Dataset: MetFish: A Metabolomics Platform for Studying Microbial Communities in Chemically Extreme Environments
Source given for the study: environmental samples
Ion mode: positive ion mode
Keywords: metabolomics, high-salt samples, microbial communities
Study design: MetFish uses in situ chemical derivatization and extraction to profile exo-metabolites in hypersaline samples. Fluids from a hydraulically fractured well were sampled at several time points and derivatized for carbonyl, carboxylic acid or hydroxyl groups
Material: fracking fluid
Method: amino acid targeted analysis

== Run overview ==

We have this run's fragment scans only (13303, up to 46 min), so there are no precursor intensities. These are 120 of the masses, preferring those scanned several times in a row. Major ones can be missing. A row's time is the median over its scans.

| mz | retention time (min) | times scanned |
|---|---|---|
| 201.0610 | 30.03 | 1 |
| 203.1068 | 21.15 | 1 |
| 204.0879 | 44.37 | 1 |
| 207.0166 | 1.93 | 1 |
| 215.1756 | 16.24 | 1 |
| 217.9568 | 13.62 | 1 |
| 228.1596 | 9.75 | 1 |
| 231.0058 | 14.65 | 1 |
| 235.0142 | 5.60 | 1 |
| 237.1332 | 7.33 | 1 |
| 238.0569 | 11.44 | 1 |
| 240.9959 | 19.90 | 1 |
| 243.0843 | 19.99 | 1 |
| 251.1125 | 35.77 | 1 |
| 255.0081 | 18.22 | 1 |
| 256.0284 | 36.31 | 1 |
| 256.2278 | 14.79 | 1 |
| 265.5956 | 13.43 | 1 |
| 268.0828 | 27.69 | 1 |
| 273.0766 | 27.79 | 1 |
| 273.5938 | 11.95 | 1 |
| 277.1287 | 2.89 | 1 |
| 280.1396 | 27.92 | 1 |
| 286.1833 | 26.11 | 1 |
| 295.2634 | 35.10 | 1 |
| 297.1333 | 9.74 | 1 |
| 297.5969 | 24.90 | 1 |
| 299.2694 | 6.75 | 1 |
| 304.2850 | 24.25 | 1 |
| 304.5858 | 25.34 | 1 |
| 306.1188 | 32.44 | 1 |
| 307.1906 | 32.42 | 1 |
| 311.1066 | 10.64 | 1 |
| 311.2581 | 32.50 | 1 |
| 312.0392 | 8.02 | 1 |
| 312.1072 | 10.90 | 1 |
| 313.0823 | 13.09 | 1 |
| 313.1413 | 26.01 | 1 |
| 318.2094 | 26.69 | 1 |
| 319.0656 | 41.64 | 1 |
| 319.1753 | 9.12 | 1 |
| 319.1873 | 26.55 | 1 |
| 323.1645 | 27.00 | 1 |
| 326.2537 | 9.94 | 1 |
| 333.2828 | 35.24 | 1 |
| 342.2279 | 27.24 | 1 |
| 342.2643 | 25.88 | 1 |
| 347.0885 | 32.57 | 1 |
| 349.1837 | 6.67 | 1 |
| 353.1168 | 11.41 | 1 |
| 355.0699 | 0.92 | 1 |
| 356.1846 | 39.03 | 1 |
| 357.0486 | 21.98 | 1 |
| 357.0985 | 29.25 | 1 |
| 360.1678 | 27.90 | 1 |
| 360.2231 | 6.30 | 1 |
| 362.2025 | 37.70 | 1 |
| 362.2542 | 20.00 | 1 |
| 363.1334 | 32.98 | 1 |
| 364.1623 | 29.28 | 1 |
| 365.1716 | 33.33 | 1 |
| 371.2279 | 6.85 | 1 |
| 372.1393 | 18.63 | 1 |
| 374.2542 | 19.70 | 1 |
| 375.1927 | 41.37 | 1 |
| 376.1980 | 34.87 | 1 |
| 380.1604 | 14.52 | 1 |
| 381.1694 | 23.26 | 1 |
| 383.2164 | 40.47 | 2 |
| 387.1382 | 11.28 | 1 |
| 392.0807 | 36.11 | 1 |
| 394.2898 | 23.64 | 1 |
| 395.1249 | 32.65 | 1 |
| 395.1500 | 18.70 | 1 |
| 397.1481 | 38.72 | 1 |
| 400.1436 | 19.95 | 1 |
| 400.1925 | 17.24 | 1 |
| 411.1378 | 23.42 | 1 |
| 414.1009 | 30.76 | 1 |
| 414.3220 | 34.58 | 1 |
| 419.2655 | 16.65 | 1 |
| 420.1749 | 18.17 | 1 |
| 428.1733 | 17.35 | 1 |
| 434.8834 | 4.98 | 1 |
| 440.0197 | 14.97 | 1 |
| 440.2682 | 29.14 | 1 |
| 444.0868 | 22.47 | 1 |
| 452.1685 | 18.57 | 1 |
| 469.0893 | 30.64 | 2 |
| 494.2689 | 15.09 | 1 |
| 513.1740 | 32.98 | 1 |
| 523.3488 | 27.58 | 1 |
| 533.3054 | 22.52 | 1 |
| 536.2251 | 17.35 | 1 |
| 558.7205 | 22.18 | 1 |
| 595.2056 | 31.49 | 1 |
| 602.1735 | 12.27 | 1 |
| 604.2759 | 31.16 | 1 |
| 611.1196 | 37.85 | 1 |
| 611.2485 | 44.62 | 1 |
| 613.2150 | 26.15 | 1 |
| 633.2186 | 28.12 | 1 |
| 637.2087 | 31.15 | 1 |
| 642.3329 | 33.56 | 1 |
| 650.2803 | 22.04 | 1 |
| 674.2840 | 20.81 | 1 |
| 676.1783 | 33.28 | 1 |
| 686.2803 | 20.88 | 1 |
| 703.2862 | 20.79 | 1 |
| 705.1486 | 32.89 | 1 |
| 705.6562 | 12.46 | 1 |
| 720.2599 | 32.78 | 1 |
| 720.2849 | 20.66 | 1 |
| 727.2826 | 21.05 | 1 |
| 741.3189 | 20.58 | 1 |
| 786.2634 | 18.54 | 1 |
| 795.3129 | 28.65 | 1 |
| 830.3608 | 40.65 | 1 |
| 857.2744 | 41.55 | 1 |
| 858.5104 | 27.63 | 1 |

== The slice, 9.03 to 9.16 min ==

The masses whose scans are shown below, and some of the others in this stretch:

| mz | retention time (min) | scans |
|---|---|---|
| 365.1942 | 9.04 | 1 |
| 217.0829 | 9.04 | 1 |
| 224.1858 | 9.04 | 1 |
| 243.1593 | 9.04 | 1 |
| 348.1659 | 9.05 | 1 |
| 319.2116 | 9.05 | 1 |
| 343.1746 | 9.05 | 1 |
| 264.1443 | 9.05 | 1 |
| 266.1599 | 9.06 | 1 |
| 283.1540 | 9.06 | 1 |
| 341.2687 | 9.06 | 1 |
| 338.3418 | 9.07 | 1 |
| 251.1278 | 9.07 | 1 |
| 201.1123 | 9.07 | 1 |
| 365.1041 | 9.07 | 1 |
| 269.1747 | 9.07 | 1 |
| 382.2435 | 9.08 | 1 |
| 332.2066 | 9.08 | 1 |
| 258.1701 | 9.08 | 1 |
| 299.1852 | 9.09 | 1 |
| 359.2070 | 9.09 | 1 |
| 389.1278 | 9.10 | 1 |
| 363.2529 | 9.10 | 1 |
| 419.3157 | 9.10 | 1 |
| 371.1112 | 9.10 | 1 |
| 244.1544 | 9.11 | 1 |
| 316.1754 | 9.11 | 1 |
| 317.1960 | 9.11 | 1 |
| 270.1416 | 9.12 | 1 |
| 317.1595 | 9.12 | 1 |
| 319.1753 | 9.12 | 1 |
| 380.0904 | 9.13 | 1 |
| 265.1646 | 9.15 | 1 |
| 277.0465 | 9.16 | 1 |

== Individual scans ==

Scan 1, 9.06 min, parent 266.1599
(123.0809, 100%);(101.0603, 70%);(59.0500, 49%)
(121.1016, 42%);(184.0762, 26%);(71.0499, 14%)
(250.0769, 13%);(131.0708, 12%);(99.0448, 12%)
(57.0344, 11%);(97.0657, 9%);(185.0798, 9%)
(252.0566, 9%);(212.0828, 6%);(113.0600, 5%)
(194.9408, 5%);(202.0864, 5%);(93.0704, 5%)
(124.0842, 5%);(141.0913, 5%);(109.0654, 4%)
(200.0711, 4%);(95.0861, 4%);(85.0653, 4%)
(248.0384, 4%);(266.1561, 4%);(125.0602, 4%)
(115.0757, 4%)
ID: Ion formula C11H24NO6+; adduct and structure open. (p = 0.99).
Fragment ions: 57.0344 C3H5O+; 59.0500 C3H7O+; 71.0499 C4H7O+; 85.0653 C5H9O+; 93.0704 C7H9+; 95.0861 C7H11+; 97.0657 C6H9O+; 99.0448 C5H7O2+; 101.0603 C5H9O2+; 109.0654 C7H9O+; 113.0600 C6H9O2+; 121.1016 C9H13+; 123.0809 C8H11O+; 131.0708 C6H11O3+; 141.0913 C8H13O2+

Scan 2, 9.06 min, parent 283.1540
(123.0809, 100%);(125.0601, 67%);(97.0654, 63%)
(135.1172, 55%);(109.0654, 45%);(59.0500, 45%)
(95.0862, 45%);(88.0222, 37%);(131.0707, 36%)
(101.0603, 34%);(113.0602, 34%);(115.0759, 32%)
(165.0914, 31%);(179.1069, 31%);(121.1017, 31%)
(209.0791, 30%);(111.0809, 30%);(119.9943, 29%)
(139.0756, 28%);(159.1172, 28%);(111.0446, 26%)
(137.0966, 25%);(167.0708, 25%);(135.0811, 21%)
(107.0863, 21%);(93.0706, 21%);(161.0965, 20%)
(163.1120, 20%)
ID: Likely formula C15H22O5 ([M+H]+, ion C15H23O5+). (p = 0.85).
Fragment ions: 59.0500 C3H7O+; 93.0706 C7H9+; 95.0862 C7H11+; 97.0654 C6H9O+; 101.0603 C5H9O2+; 107.0863 C8H11+; 109.0654 C7H9O+; 111.0446 C6H7O2+; 111.0809 C7H11O+; 113.0602 C6H9O2+; 115.0759 C6H11O2+; 121.1017 C9H13+; 123.0809 C8H11O+; 125.0601 C7H9O2+; 131.0707 C6H11O3+; 135.0811 C9H11O+; 135.1172 C10H15+; 137.0966 C9H13O+; 139.0756 C8H11O2+; 159.1172 C12H15+; 161.0965 C11H13O+; 163.1120 C11H15O+; 165.0914 C10H13O2+; 167.0708 C9H11O3+; 179.1069 C11H15O2+
Candidates for C15H22O5 [M+H]+, with the chance of each: artemisinin, CC1CCC2C(C)C(=O)OC3OC4(C)CCC1C32OO4: 43%; CC(=O)OC1CCC(C)(C)C23C=CC(C)(OO2)OC13C: 6%; not listed: 51%

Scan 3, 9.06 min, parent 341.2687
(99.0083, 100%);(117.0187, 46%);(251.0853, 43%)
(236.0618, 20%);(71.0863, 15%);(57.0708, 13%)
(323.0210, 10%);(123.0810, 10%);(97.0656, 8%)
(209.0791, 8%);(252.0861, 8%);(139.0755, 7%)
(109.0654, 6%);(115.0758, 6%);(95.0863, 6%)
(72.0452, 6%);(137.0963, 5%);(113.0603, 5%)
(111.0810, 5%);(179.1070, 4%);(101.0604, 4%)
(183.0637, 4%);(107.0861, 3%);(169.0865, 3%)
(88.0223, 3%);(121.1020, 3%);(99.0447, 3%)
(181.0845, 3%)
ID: Likely formula C20H36O4 ([M+H]+, ion C20H37O4+). (p = 0.96).
Fragment ions: 57.0708 C4H9+; 71.0863 C5H11+; 95.0863 C7H11+; 97.0656 C6H9O+; 99.0083 C4H3O3+; 101.0604 C5H9O2+; 109.0654 C7H9O+; 111.0810 C7H11O+; 113.0603 C6H9O2+; 115.0758 C6H11O2+; 117.0187 C4H5O4+; 123.0810 C8H11O+; 137.0963 C9H13O+; 139.0755 C8H11O2+; 179.1070 C11H15O2+

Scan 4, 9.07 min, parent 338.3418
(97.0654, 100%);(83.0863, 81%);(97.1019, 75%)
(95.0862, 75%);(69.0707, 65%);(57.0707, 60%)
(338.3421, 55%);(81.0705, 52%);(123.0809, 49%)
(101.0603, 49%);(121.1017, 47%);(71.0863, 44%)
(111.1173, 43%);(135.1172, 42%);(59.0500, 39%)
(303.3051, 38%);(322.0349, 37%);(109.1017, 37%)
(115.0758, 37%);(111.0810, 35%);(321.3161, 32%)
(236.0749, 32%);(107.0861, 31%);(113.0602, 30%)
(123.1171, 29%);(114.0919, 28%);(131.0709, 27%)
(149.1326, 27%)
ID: Likely formula C22H43NO ([M+H]+, ion C22H44NO+). (p = 0.91).
Fragment ions: 57.0707 C4H9+; 59.0500 C3H7O+; 69.0707 C5H9+; 71.0863 C5H11+; 81.0705 C6H9+; 83.0863 C6H11+; 95.0862 C7H11+; 97.0654 C6H9O+; 97.1019 C7H13+; 107.0861 C8H11+; 109.1017 C8H13+; 111.0810 C7H11O+; 111.1173 C8H15+; 114.0919 C6H12NO+; 121.1017 C9H13+; 123.0809 C8H11O+; 123.1171 C9H15+; 135.1172 C10H15+; 149.1326 C11H17+; 303.3051 C22H39+ (H2O + NH3 lost); 321.3161 C22H41O+ (NH3 lost); 338.3421 precursor

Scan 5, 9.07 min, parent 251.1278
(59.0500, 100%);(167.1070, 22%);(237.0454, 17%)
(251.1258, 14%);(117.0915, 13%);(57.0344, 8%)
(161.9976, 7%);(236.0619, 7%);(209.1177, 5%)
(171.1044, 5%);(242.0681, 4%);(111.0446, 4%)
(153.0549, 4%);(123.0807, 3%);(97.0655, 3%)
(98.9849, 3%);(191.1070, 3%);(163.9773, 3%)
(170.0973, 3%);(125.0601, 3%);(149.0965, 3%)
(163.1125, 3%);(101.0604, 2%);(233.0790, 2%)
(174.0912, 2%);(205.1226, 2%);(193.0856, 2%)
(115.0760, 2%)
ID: Formula only (level 4): ion C14H19O4+; adduct uncertain.
Fragment ions: 57.0344 C3H5O+; 59.0500 C3H7O+; 117.0915 C6H13O2+; 167.1070 C10H15O2+ (C4H4O2 lost); 209.1177 C12H17O3+ (C2H2O lost)

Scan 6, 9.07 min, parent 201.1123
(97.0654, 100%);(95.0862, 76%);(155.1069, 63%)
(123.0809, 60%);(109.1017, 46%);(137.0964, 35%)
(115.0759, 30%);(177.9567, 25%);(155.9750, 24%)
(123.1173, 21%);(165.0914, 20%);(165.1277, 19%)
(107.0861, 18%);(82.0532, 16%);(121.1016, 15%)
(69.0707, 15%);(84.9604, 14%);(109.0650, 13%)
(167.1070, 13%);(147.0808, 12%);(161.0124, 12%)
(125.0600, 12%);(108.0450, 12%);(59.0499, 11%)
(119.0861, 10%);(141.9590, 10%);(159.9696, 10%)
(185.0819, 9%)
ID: Ion formula C10H17O4+; adduct and structure open. (p = 1.00).
Fragment ions: 59.0499 C3H7O+; 69.0707 C5H9+; 95.0862 C7H11+; 97.0654 C6H9O+; 107.0861 C8H11+ (C2H6O4 lost); 109.0650 C7H9O+ (C3H8O3 lost); 109.1017 C8H13+ (C2H4O4 lost); 115.0759 C6H11O2+ (C4H6O2 lost); 119.0861 C9H11+; 121.1016 C9H13+ (CH4O4 lost); 123.0809 C8H11O+ (C2H6O3 lost); 123.1173 C9H15+ (CH2O4 lost); 125.0600 C7H9O2+ (C3H8O2 lost); 137.0964 C9H13O+ (CH2O2 + H2O lost); 147.0808 C10H11O+ (3 H2O lost); 155.1069 C9H15O2+ (CH2O2 lost); 165.0914 C10H13O2+ (2 H2O lost); 185.0819 C9H13O4+ (CH4 lost)

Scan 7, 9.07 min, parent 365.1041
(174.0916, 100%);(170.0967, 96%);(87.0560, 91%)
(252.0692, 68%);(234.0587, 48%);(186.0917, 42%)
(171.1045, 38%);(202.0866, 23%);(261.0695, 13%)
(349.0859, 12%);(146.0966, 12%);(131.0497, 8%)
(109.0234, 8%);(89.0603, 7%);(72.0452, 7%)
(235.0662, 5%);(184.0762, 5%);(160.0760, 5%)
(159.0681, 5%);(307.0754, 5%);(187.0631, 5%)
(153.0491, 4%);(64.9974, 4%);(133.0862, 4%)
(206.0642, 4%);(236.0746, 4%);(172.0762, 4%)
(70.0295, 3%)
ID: Low-mass fragments fit 146.0966 C10H12N+, 89.0603 C4H9O2+, 87.0560 C3H7N2O+, 72.0452 C3H6NO+. No confident formula. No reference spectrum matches.

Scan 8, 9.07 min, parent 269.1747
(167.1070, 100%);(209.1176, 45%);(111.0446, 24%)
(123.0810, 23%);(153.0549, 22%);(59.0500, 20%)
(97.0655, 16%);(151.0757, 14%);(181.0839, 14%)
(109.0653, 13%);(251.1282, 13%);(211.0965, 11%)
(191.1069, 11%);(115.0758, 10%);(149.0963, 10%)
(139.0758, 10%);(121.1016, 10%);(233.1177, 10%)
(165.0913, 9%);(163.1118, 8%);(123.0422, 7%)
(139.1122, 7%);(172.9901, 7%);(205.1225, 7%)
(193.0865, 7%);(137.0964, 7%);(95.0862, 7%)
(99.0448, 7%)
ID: Likely formula C15H24O4 ([M+H]+, ion C15H25O4+). (p = 0.82).
Fragment ions: 59.0500 C3H7O+; 95.0862 C7H11+; 97.0655 C6H9O+; 99.0448 C5H7O2+; 109.0653 C7H9O+; 111.0446 C6H7O2+; 115.0758 C6H11O2+; 121.1016 C9H13+; 123.0810 C8H11O+; 137.0964 C9H13O+; 139.0758 C8H11O2+; 139.1122 C9H15O+; 149.0963 C10H13O+; 151.0757 C9H11O2+; 153.0549 C8H9O3+; 163.1118 C11H15O+; 165.0913 C10H13O2+; 167.1070 C10H15O2+; 191.1069 C12H15O2+; 205.1225 C13H17O2+; 209.1176 C12H17O3+ (C3H8O lost)

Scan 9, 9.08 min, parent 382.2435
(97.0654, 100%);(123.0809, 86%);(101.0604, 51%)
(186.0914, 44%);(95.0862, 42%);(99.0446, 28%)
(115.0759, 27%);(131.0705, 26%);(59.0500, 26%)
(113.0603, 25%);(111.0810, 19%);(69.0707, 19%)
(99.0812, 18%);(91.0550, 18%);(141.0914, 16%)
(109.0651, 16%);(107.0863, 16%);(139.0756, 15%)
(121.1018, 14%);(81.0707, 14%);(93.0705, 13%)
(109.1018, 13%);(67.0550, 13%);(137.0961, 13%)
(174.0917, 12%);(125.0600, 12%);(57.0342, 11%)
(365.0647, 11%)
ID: Ion formula probably C17H36NO8+. (p = 0.72).
Fragment ions: 57.0342 C3H5O+; 59.0500 C3H7O+; 67.0550 C5H7+; 69.0707 C5H9+; 81.0707 C6H9+; 91.0550 C7H7+; 93.0705 C7H9+; 95.0862 C7H11+; 97.0654 C6H9O+; 99.0446 C5H7O2+; 99.0812 C6H11O+; 101.0604 C5H9O2+; 107.0863 C8H11+; 109.0651 C7H9O+; 109.1018 C8H13+; 111.0810 C7H11O+; 113.0603 C6H9O2+; 115.0759 C6H11O2+; 121.1018 C9H13+; 123.0809 C8H11O+; 125.0600 C7H9O2+; 131.0705 C6H11O3+; 137.0961 C9H13O+; 139.0756 C8H11O2+; 141.0914 C8H13O2+; 186.0914 C12H12NO+

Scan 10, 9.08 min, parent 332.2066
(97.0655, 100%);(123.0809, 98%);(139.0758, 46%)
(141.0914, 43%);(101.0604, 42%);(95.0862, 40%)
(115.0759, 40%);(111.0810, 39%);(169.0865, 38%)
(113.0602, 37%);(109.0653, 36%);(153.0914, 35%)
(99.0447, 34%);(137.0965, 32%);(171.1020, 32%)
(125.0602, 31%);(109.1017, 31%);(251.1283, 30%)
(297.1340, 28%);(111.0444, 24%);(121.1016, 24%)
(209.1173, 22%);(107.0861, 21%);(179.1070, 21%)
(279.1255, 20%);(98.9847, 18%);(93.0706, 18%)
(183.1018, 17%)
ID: Likely formula C16H26O6 ([M+NH4]+, ion C16H30NO6+). (p = 0.80).
Fragment ions: 93.0706 C7H9+; 95.0862 C7H11+; 97.0655 C6H9O+; 99.0447 C5H7O2+; 101.0604 C5H9O2+; 107.0861 C8H11+; 109.0653 C7H9O+; 109.1017 C8H13+; 111.0444 C6H7O2+; 111.0810 C7H11O+; 113.0602 C6H9O2+; 115.0759 C6H11O2+; 121.1016 C9H13+; 123.0809 C8H11O+; 125.0602 C7H9O2+; 137.0965 C9H13O+; 139.0758 C8H11O2+; 141.0914 C8H13O2+; 153.0914 C9H13O2+; 169.0865 C9H13O3+; 179.1070 C11H15O2+; 183.1018 C10H15O3+; 251.1283 C14H19O4+

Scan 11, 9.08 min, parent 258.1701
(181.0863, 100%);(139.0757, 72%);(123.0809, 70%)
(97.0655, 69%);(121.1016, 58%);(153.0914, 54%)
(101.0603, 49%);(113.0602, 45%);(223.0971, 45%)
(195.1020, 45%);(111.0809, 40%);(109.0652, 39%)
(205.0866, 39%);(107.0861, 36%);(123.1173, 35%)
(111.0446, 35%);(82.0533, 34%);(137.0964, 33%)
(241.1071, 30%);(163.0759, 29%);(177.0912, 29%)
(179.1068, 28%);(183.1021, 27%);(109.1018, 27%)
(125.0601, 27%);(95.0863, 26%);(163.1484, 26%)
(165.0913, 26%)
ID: Ion formula probably C13H24NO4+. (p = 0.71).
Fragment ions: 95.0863 C7H11+; 97.0655 C6H9O+; 101.0603 C5H9O2+; 107.0861 C8H11+; 109.0652 C7H9O+; 109.1018 C8H13+; 111.0446 C6H7O2+; 111.0809 C7H11O+; 113.0602 C6H9O2+; 121.1016 C9H13+; 123.0809 C8H11O+; 123.1173 C9H15+; 125.0601 C7H9O2+; 137.0964 C9H13O+; 139.0757 C8H11O2+; 153.0914 C9H13O2+; 163.0759 C10H11O2+; 163.1484 C12H19+ (CH5NO4 lost); 165.0913 C10H13O2+; 177.0912 C11H13O2+; 179.1068 C11H15O2+; 181.0863 C10H13O3+; 183.1021 C10H15O3+ (C3H9NO lost); 195.1020 C11H15O3+

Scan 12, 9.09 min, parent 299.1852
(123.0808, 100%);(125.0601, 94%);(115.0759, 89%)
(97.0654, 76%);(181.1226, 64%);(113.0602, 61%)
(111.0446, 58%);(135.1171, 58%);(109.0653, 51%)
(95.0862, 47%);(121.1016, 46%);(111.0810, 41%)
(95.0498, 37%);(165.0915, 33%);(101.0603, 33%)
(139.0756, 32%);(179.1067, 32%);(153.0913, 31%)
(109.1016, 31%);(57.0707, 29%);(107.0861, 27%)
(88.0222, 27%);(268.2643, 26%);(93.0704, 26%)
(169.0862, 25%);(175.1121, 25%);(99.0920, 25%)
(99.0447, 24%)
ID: Ion formula probably C16H27O5+. (p = 0.56).
Fragment ions: 57.0707 C4H9+; 93.0704 C7H9+; 95.0498 C6H7O+; 95.0862 C7H11+; 97.0654 C6H9O+; 99.0447 C5H7O2+; 101.0603 C5H9O2+; 107.0861 C8H11+; 109.0653 C7H9O+; 109.1016 C8H13+; 111.0446 C6H7O2+; 111.0810 C7H11O+; 113.0602 C6H9O2+; 115.0759 C6H11O2+; 121.1016 C9H13+; 123.0808 C8H11O+; 125.0601 C7H9O2+; 135.1171 C10H15+; 139.0756 C8H11O2+; 153.0913 C9H13O2+; 165.0915 C10H13O2+; 169.0862 C9H13O3+; 179.1067 C11H15O2+; 181.1226 C11H17O2+
Candidates for C16H26O5 [M+H]+, with the chance of each: COC1C(=O)CCC(C)(O)C1(O)C1(C)OC1CC=C(C)C: 29%; not listed: 71%

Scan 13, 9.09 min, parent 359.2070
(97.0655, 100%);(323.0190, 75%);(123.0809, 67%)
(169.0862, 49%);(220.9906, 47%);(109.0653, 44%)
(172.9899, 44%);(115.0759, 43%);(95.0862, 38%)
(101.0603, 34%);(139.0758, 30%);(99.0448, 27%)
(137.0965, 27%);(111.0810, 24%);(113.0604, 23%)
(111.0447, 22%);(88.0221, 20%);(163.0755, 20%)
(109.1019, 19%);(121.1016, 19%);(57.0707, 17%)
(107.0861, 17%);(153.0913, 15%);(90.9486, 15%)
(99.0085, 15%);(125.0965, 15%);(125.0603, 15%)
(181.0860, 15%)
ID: Ion formula probably C18H31O7+. (p = 0.79).
Fragment ions: 57.0707 C4H9+; 95.0862 C7H11+; 97.0655 C6H9O+; 99.0085 C4H3O3+; 99.0448 C5H7O2+; 101.0603 C5H9O2+; 107.0861 C8H11+; 109.0653 C7H9O+; 109.1019 C8H13+; 111.0447 C6H7O2+; 111.0810 C7H11O+; 113.0604 C6H9O2+; 115.0759 C6H11O2+; 121.1016 C9H13+; 123.0809 C8H11O+; 125.0603 C7H9O2+; 125.0965 C8H13O+; 137.0965 C9H13O+; 139.0758 C8H11O2+; 153.0913 C9H13O2+; 163.0755 C10H11O2+; 169.0862 C9H13O3+; 181.0860 C10H13O3+

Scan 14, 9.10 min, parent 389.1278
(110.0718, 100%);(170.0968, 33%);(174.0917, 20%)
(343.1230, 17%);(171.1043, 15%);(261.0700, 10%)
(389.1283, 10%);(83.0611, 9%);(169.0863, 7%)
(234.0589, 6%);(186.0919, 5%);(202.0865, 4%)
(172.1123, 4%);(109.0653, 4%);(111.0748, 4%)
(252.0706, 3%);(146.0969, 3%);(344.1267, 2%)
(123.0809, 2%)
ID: [M+H]+ of C18H20N4O4S, probably CN(C)c1cccc2c(S(=O)(=O)NC(Cc3cnc[nH]3)C(=O)O)cccc12. (p = 0.72).
Fragment ions: 83.0611 C4H7N2+ (piece *Cc1cnc[nH]1); 109.0653 C7H9O+; 110.0718 C5H8N3+ histidine immonium; 169.0863 C9H13O3+; 172.1123 C12H14N+ (piece *c1cccc2c(N(C)C)cccc12); 186.0919 C12H12NO+; 202.0865 C12H12NO2+; 234.0589 C12H12NO2S+ (piece *S(=O)(=O)c1cccc2c(N(C)C)cccc12); 261.0700 C13H13N2O2S+; 343.1230 C17H19N4O2S+ (CH2O2 lost); 389.1283 precursor
Candidates for C18H20N4O4S [M+H]+, with the chance of each: CN(C)c1cccc2c(S(=O)(=O)NC(Cc3cnc[nH]3)C(=O)O)cccc12: 72%; not listed: 28%

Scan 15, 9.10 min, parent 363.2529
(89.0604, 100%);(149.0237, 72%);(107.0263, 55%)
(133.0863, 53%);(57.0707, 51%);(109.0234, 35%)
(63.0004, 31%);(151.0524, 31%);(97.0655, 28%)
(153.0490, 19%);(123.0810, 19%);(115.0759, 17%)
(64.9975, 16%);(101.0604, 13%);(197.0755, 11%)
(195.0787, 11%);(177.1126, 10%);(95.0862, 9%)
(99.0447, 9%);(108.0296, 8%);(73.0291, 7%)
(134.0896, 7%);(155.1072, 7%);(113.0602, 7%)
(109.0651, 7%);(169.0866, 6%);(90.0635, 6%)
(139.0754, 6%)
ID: Ion formula C22H35O4+; adduct and structure open. (p = 0.94). Likely class: Benzene and substituted derivatives.
Fragment ions: 57.0707 C4H9+; 73.0291 C3H5O2+; 95.0862 C7H11+; 97.0655 C6H9O+; 99.0447 C5H7O2+; 101.0604 C5H9O2+; 109.0651 C7H9O+; 113.0602 C6H9O2+; 115.0759 C6H11O2+; 123.0810 C8H11O+; 139.0754 C8H11O2+; 149.0237 C8H5O3+; 155.1072 C9H15O2+; 169.0866 C9H13O3+

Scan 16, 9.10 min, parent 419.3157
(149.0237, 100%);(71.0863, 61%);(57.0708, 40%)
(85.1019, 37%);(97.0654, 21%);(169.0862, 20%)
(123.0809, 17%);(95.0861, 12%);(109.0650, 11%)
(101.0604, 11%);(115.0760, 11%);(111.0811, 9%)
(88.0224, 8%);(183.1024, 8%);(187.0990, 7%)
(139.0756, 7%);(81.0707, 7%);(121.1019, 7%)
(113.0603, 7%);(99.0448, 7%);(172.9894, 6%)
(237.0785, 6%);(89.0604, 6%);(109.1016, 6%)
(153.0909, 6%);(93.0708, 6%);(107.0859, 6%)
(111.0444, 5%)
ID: Ion formula probably C26H43O4+. (p = 0.86).
Fragment ions: 57.0708 C4H9+; 71.0863 C5H11+; 81.0707 C6H9+; 85.1019 C6H13+; 93.0708 C7H9+; 95.0861 C7H11+; 97.0654 C6H9O+; 99.0448 C5H7O2+; 101.0604 C5H9O2+; 107.0859 C8H11+; 109.0650 C7H9O+; 109.1016 C8H13+; 111.0444 C6H7O2+; 111.0811 C7H11O+; 113.0603 C6H9O2+; 115.0760 C6H11O2+; 121.1019 C9H13+; 123.0809 C8H11O+; 139.0756 C8H11O2+; 149.0237 C8H5O3+; 153.0909 C9H13O2+; 169.0862 C9H13O3+; 183.1024 C10H15O3+

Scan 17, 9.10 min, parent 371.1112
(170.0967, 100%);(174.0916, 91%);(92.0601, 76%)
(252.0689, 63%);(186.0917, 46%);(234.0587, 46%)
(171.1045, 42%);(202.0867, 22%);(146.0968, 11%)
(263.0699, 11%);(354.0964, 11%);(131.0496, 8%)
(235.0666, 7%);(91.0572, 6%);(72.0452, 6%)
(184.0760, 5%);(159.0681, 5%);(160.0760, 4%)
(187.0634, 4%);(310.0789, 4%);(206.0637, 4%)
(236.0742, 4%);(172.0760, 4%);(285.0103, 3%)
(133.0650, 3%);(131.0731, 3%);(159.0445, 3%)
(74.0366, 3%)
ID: Low-mass fragments fit 146.0968 C10H12N+, 72.0452 C3H6NO+. No confident formula. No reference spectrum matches.

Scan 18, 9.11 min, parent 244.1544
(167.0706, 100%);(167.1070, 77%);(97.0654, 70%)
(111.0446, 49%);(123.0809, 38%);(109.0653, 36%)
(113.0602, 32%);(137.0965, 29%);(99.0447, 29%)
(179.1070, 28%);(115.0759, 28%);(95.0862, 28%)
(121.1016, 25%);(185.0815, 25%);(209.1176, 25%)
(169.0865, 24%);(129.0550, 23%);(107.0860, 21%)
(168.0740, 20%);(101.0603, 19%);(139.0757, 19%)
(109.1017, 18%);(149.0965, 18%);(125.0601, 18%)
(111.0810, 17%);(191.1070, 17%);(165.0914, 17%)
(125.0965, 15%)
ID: Ion formula probably C12H22NO4+. (p = 0.81).
Fragment ions: 95.0862 C7H11+; 97.0654 C6H9O+; 99.0447 C5H7O2+; 101.0603 C5H9O2+; 107.0860 C8H11+; 109.0653 C7H9O+; 109.1017 C8H13+; 111.0446 C6H7O2+; 111.0810 C7H11O+; 113.0602 C6H9O2+; 115.0759 C6H11O2+; 121.1016 C9H13+; 123.0809 C8H11O+; 125.0601 C7H9O2+; 125.0965 C8H13O+; 129.0550 C6H9O3+; 137.0965 C9H13O+; 139.0757 C8H11O2+; 149.0965 C10H13O+; 165.0914 C10H13O2+; 167.0706 C9H11O3+; 167.1070 C10H15O2+ (C2H7NO2 lost); 169.0865 C9H13O3+ (C3H9NO lost); 179.1070 C11H15O2+; 185.0815 C9H13O4+ (C3H9N lost); 191.1070 C12H15O2+ (2 H2O + NH3 lost); 209.1176 C12H17O3+ (H2O + NH3 lost)

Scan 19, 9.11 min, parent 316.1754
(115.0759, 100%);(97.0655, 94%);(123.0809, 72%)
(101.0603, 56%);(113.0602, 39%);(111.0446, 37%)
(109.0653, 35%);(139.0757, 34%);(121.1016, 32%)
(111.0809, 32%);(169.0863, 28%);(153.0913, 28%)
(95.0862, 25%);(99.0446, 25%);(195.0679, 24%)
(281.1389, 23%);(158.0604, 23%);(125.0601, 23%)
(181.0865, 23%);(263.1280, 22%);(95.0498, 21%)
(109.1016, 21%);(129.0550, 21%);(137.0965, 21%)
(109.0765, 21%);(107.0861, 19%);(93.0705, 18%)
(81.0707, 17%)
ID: Ion formula probably C15H26NO6+. (p = 0.54).
Fragment ions: 81.0707 C6H9+; 93.0705 C7H9+; 95.0498 C6H7O+; 95.0862 C7H11+; 97.0655 C6H9O+; 99.0446 C5H7O2+; 101.0603 C5H9O2+; 107.0861 C8H11+; 109.0653 C7H9O+; 109.1016 C8H13+; 111.0446 C6H7O2+; 111.0809 C7H11O+; 113.0602 C6H9O2+; 115.0759 C6H11O2+; 121.1016 C9H13+; 123.0809 C8H11O+; 125.0601 C7H9O2+; 129.0550 C6H9O3+; 137.0965 C9H13O+; 139.0757 C8H11O2+; 153.0913 C9H13O2+; 158.0604 C10H8NO+; 169.0863 C9H13O3+; 181.0865 C10H13O3+; 263.1280 C15H19O4+ (2 H2O + NH3 lost); 281.1389 C15H21O5+ (H2O + NH3 lost)

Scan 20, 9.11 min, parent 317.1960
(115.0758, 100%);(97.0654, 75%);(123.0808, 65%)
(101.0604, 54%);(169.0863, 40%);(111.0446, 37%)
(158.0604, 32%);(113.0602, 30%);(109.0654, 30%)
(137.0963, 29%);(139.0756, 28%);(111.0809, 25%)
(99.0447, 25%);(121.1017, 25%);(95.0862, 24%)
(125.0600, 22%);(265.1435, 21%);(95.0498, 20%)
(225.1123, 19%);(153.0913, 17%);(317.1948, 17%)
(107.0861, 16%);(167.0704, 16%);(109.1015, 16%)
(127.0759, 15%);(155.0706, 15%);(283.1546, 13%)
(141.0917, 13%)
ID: Ion formula probably C16H29O6+. (p = 0.57).
Fragment ions: 95.0498 C6H7O+; 95.0862 C7H11+; 97.0654 C6H9O+; 99.0447 C5H7O2+; 101.0604 C5H9O2+; 107.0861 C8H11+; 109.0654 C7H9O+; 109.1015 C8H13+; 111.0446 C6H7O2+; 111.0809 C7H11O+; 113.0602 C6H9O2+; 115.0758 C6H11O2+; 121.1017 C9H13+; 123.0808 C8H11O+; 125.0600 C7H9O2+; 127.0759 C7H11O2+; 137.0963 C9H13O+; 139.0756 C8H11O2+; 141.0917 C8H13O2+; 153.0913 C9H13O2+; 155.0706 C8H11O3+; 167.0704 C9H11O3+; 169.0863 C9H13O3+; 283.1546 C15H23O5+; 317.1948 precursor
Candidates for C16H28O6 [M+H]+, with the chance of each: CCCCOC1C(C2COC(C)(C)O2)OC2OC(C)(C)OC21: 38%; CC(C)COC1C(C2COC(C)(C)O2)OC2OC(C)(C)OC21: 3%; not listed: 59%

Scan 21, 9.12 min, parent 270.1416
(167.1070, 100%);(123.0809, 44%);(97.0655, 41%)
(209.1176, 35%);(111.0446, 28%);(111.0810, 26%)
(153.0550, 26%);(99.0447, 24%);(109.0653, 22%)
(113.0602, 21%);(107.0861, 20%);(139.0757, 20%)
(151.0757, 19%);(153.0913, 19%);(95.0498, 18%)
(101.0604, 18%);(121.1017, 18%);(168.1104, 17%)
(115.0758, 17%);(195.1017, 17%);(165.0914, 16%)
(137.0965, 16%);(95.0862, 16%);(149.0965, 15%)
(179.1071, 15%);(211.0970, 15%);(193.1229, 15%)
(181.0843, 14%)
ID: Low-mass fragments fit 115.0758 C6H11O2+, 113.0602 C6H9O2+, 111.0810 C7H11O+, 101.0604 C5H9O2+, 99.0447 C5H7O2+, 97.0655 C6H9O+. No confident formula. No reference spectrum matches.

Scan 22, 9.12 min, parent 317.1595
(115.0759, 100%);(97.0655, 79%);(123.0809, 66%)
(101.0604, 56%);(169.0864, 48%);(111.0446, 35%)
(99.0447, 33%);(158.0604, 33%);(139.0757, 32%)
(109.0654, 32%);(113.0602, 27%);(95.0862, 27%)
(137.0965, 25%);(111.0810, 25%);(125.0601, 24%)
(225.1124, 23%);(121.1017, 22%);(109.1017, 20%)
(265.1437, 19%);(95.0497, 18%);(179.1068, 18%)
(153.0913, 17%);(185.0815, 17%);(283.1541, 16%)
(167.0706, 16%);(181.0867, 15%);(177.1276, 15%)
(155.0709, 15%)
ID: Ion formula probably C15H25O7+. (p = 0.57).
Fragment ions: 95.0497 C6H7O+; 95.0862 C7H11+; 97.0655 C6H9O+; 99.0447 C5H7O2+; 101.0604 C5H9O2+; 109.0654 C7H9O+; 109.1017 C8H13+; 111.0446 C6H7O2+; 111.0810 C7H11O+; 113.0602 C6H9O2+; 115.0759 C6H11O2+; 121.1017 C9H13+; 123.0809 C8H11O+; 125.0601 C7H9O2+; 137.0965 C9H13O+; 139.0757 C8H11O2+; 153.0913 C9H13O2+; 155.0709 C8H11O3+; 167.0706 C9H11O3+; 169.0864 C9H13O3+; 177.1276 C12H17O+; 179.1068 C11H15O2+; 181.0867 C10H13O3+; 185.0815 C9H13O4+; 225.1124 C12H17O4+ (C3H8O3 lost)

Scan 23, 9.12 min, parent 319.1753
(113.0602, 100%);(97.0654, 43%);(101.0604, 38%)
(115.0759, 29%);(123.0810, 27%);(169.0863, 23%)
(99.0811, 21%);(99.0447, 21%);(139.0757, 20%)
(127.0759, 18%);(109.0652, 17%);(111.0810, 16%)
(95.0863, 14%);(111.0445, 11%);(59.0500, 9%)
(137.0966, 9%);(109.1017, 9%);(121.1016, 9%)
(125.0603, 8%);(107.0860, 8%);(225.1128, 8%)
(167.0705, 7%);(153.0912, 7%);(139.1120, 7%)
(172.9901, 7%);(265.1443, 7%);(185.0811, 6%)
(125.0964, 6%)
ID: Likely formula C15H26O7 ([M+H]+, ion C15H27O7+). (p = 0.72).
Fragment ions: 59.0500 C3H7O+; 95.0863 C7H11+; 97.0654 C6H9O+; 99.0447 C5H7O2+; 99.0811 C6H11O+; 101.0604 C5H9O2+; 107.0860 C8H11+; 109.0652 C7H9O+; 109.1017 C8H13+; 111.0445 C6H7O2+; 111.0810 C7H11O+; 113.0602 C6H9O2+; 115.0759 C6H11O2+; 121.1016 C9H13+; 123.0810 C8H11O+; 125.0603 C7H9O2+; 125.0964 C8H13O+; 127.0759 C7H11O2+; 137.0966 C9H13O+; 139.0757 C8H11O2+; 139.1120 C9H15O+; 153.0912 C9H13O2+; 167.0705 C9H11O3+; 169.0863 C9H13O3+; 185.0811 C9H13O4+; 225.1128 C12H17O4+; 265.1443 C15H21O4+ (3 H2O lost)

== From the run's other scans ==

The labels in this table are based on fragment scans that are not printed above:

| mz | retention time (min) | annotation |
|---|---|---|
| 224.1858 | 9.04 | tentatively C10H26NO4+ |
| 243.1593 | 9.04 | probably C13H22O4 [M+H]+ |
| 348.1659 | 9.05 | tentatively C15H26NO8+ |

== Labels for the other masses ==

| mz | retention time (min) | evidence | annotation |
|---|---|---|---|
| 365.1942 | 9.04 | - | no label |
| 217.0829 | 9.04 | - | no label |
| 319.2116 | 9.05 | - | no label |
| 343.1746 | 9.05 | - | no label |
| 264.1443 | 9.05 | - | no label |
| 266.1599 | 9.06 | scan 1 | C11H24NO6+ |
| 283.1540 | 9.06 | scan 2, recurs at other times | probably C15H22O5 [M+H]+ (perhaps background, or a peak's tail) |
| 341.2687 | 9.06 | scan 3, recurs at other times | probably C20H36O4 [M+H]+ (perhaps background, or a peak's tail) |
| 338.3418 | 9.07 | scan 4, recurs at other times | probably C22H43NO [M+H]+ (perhaps background, or a peak's tail) |
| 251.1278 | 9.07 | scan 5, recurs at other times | C14H19O4+ (perhaps background, or a peak's tail) |
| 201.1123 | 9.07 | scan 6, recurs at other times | C10H17O4+ (perhaps background, or a peak's tail) |
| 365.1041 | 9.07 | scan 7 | no label |
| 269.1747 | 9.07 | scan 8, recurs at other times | probably C15H24O4 [M+H]+ (perhaps background, or a peak's tail) |
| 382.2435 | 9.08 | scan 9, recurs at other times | tentatively C17H36NO8+ (perhaps background, or a peak's tail) |
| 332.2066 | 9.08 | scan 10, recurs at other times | probably C16H26O6 [M+NH4]+ (perhaps background, or a peak's tail) |
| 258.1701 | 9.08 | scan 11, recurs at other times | tentatively C13H24NO4+ (perhaps background, or a peak's tail) |
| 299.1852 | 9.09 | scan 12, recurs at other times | tentatively C16H27O5+ (perhaps background, or a peak's tail) |
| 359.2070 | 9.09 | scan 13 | tentatively C18H31O7+ |
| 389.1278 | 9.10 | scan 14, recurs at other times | likely CN(C)c1cccc2c(S(=O)(=O)NC(Cc3cnc[nH]3)C(=O)O)cccc12, C18H20N4O4S [M+H]+ (perhaps background, or a peak's tail) |
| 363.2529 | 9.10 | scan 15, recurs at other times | C22H35O4+ (perhaps background, or a peak's tail) |
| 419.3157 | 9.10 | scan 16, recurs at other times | tentatively C26H43O4+ (perhaps background, or a peak's tail) |
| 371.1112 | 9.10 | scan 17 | no label |
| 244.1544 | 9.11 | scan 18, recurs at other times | tentatively C12H22NO4+ (perhaps background, or a peak's tail) |
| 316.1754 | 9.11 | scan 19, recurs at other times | tentatively C15H26NO6+ (perhaps background, or a peak's tail) |
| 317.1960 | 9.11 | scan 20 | tentatively C16H29O6+ |
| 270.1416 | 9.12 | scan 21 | no label |
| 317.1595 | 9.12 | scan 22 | tentatively C15H25O7+ |
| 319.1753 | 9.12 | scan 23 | probably C15H26O7 [M+H]+ |
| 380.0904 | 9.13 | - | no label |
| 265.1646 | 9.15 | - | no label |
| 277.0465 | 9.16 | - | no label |